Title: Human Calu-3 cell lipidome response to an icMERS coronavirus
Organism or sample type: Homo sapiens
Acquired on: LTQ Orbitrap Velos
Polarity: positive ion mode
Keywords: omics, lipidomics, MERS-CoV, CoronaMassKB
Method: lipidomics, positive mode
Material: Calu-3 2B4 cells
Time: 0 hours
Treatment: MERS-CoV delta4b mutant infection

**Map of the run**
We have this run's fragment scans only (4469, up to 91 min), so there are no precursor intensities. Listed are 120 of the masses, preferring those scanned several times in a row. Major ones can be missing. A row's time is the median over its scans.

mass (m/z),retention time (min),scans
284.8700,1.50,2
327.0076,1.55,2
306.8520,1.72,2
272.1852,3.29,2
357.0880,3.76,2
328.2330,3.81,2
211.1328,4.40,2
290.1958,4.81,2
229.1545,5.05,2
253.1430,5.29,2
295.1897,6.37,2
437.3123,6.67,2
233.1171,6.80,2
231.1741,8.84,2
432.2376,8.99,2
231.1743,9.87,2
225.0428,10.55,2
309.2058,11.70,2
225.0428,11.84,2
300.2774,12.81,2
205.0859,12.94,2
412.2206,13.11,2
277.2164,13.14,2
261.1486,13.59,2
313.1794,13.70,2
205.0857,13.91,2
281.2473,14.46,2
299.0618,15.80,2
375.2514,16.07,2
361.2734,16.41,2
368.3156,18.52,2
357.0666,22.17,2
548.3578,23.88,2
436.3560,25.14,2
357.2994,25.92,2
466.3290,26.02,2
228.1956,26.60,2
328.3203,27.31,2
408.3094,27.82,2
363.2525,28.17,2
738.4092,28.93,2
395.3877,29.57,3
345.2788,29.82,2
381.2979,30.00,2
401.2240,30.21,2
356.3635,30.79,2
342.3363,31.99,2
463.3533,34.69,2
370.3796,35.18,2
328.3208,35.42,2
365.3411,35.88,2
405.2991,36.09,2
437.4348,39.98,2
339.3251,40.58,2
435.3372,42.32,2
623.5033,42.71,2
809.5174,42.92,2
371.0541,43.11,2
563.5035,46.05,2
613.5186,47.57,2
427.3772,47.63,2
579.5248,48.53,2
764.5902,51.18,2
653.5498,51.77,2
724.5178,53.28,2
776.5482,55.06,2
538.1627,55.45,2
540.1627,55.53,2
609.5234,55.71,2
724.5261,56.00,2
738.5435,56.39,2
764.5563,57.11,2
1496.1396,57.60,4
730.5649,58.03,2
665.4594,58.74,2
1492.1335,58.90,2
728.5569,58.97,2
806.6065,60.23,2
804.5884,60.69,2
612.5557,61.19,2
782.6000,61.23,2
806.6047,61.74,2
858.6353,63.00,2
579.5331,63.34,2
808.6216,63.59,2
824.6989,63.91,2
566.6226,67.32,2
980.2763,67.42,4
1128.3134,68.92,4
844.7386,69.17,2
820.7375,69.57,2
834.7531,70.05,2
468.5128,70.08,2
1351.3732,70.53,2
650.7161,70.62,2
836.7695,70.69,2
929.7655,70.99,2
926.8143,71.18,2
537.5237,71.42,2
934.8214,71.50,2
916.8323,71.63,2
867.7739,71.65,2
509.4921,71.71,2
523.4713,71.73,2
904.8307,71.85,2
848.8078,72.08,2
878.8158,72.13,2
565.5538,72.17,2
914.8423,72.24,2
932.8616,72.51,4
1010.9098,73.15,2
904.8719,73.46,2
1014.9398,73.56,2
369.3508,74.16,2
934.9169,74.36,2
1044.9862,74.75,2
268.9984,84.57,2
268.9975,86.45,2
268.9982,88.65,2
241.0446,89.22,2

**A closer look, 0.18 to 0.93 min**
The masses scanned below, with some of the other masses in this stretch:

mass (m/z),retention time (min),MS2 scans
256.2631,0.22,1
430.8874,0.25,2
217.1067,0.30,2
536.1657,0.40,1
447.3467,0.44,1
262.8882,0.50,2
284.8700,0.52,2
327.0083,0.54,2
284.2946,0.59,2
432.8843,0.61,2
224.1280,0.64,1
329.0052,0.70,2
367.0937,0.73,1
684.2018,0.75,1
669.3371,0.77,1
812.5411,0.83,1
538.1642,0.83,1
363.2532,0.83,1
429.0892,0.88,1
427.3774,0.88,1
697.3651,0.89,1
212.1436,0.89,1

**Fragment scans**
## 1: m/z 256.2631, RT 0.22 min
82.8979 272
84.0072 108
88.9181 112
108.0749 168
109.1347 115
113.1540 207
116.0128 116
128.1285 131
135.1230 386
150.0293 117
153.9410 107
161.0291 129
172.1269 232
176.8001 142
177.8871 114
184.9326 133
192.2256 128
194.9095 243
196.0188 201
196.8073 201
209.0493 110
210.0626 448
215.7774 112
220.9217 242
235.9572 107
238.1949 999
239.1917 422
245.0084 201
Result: Best ion formula, uncertain: C16H34NO+. Some main peaks are unassigned, so the spectrum may be mixed.

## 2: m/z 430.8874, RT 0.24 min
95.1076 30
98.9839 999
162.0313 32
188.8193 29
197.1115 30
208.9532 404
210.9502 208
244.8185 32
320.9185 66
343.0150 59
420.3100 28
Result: Reads as inorganic or metal-containing ion. Estimated probability 0.80.

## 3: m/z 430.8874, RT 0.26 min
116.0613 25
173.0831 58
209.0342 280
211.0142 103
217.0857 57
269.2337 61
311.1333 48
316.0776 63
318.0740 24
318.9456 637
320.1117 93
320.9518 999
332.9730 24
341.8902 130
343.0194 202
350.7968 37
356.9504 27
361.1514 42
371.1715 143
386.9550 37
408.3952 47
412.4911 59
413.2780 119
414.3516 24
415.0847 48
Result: Reads as inorganic or metal-containing ion. A better scan would help confirm this. Estimated probability 0.78.

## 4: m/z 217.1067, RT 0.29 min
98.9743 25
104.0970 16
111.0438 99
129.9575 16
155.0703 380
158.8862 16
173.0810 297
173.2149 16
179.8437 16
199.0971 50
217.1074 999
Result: Best ion formula, uncertain: C10H17O5+. The call may need more than this one scan. Estimated probability 0.79.
Structure candidates, most likely first: 10% bis(2-hydroxyethyl) hexanedioate, O=C(CCCCC(=O)OCCO)OCCO as [M+H-H2O]+ | 10% Lactone G (AA-DEG), O=C1CCCCC(=O)OCCOCCO1 as [M+H]+ | 7% 6-[2-(2-hydroxyethoxy)ethoxy]-6-oxohexanoic acid, O=C(O)CCCCC(=O)OCCOCCO as [M+H-H2O]+ | 73% other
Fragment ions: 217.1074 precursor | 199.0971 C10H15O4+ (loss of H2O) | 173.0810 C8H13O4+ (loss of C2H4O) | 155.0703 C8H11O3+ (loss of C2H6O2) | 111.0438 C6H7O2+

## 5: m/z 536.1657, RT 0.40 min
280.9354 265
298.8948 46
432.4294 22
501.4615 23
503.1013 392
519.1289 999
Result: Reads as siloxane background ion. A better scan would help confirm this. Estimated probability 0.93.

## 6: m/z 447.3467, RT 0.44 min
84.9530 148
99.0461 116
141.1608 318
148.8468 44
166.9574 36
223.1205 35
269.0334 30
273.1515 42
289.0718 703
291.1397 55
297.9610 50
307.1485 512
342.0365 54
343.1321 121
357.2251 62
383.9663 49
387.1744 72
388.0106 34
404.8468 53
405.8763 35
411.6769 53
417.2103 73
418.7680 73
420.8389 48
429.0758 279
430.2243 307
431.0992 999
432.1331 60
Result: Best ion formula, uncertain: C28H47O4+. A better scan would help confirm this. Some main peaks are unassigned, so the spectrum may be mixed.

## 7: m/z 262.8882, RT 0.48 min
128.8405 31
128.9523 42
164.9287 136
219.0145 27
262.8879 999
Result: Reads as inorganic or metal-containing ion. Estimated probability 0.65.

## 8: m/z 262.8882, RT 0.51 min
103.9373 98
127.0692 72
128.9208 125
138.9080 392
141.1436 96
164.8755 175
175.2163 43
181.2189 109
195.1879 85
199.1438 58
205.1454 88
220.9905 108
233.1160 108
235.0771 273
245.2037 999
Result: Reads as inorganic or metal-containing ion. A better scan would help confirm this. Estimated probability 0.78.

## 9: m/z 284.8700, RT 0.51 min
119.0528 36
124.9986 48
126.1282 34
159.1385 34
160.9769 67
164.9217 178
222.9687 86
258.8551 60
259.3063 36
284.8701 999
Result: Reads as inorganic or metal-containing ion. Estimated probability 0.80.

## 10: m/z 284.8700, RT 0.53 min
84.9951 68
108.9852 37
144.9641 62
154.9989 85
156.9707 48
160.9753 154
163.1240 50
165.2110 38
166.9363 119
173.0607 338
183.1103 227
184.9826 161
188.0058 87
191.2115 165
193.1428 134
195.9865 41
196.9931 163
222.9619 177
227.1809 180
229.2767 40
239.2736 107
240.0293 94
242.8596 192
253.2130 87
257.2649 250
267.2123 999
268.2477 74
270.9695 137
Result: Reads as inorganic or metal-containing ion. A better scan would help confirm this. Estimated probability 0.78.

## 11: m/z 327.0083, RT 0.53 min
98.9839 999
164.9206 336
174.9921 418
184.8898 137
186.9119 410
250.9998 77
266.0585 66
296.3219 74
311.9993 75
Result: Best ion formula, uncertain: C9H19Cl3O4P+. Estimated probability 0.57. Class: Organic phosphoric acids and derivatives.
Structure candidates for C9H18Cl3O4P [M+H]+, most likely first: 20% Tris(1-chloro-2-propyl)phosphate, CC(CCl)OP(=O)(OC(C)CCl)OC(C)CCl | 80% other

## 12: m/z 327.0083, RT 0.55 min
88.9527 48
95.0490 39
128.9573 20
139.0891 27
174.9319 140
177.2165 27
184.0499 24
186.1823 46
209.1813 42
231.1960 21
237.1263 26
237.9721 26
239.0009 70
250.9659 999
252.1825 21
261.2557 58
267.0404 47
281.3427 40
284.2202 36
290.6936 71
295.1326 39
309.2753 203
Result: Best ion formula, uncertain: C9H19Cl3O4P+. A better scan would help confirm this.

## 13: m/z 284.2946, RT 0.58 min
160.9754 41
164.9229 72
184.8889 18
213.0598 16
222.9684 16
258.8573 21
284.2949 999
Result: Best ion formula, uncertain: C18H38NO+. A better scan would help confirm this.

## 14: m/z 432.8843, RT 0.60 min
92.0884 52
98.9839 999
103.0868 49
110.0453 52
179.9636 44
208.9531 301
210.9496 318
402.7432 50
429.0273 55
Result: Reads as inorganic or metal-containing ion. Estimated probability 0.80.

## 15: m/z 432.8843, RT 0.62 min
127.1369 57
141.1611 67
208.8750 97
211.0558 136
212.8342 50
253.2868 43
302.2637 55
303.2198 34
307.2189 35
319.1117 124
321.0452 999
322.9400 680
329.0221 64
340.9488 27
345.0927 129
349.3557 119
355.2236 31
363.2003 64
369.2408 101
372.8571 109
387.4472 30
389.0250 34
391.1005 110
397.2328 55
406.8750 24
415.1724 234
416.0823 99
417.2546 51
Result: Reads as inorganic or metal-containing ion. A better scan would help confirm this. Estimated probability 0.78.

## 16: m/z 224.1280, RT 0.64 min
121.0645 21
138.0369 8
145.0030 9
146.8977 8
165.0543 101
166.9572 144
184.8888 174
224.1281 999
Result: Mass differences fit C3H9N to 165.0543. Fragments with one fitting formula: 121.0645 C8H9O+.

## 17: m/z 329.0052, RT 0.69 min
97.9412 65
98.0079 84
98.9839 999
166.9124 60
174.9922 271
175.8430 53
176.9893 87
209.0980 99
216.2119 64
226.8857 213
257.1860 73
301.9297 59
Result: Reads as inorganic or metal-containing ion. Estimated probability 0.80.

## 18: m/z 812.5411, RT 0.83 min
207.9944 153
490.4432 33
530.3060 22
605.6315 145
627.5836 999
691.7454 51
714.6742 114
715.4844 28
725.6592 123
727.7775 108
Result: A weak lead: PS 38:4, C44H78NO10P, [M+H]+. A better scan would help confirm this. Estimated probability 0.66.

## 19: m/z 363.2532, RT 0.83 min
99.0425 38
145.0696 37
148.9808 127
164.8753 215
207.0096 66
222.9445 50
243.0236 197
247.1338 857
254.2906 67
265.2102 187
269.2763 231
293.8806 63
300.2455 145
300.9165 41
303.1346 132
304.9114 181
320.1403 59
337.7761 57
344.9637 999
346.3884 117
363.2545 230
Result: Best ion formula, uncertain: C22H35O4+. A better scan would help confirm this. Some main peaks are unassigned, so the spectrum may be mixed.

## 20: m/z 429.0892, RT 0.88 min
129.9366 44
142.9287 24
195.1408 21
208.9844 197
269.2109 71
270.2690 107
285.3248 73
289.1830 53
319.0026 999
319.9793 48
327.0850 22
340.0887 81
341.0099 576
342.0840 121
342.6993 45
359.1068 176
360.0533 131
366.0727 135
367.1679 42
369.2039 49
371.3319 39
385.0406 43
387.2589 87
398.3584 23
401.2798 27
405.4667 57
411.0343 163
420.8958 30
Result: Reads as siloxane background ion. A better scan would help confirm this. Estimated probability 0.93.

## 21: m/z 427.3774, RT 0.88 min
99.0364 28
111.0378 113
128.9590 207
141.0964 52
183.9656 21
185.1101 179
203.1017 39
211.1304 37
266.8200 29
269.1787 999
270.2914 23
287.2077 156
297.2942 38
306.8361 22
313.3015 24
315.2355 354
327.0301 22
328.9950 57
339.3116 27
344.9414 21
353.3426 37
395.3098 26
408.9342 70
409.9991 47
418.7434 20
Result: Best ion formula, uncertain: C26H51O4+. A better scan would help confirm this. Some main peaks are unassigned, so the spectrum may be mixed.

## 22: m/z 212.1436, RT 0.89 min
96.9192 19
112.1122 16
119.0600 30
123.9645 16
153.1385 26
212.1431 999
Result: Best ion formula, uncertain: C15H18N+. A better scan would help confirm this.

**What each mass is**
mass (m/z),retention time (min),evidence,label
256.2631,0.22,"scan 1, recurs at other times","tentatively C16H34NO+ (the spectrum may be mixed) (perhaps background, or a peak's tail)"
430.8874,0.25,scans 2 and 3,probably an inorganic or metal-containing ion
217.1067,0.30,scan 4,tentatively C10H17O5+
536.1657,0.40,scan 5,probably a siloxane background ion
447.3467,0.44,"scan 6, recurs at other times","tentatively C28H47O4+ (the spectrum may be mixed) (perhaps background, or a peak's tail)"
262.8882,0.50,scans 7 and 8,probably an inorganic or metal-containing ion
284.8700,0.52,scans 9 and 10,probably an inorganic or metal-containing ion
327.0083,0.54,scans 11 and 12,tentatively C9H19Cl3O4P+
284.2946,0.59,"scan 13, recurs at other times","tentatively C18H38NO+ (perhaps background, or a peak's tail)"
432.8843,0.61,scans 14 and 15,probably an inorganic or metal-containing ion
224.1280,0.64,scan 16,no label
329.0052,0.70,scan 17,probably an inorganic or metal-containing ion
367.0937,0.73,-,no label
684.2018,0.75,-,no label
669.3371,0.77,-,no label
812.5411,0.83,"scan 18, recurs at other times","tentatively PS 38:4, C44H78NO10P [M+H]+ (perhaps background, or a peak's tail)"
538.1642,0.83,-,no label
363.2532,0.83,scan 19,tentatively C22H35O4+ (the spectrum may be mixed)
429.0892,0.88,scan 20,probably a siloxane background ion
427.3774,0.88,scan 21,tentatively C26H51O4+ (the spectrum may be mixed)
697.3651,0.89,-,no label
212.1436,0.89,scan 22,tentatively C15H18N+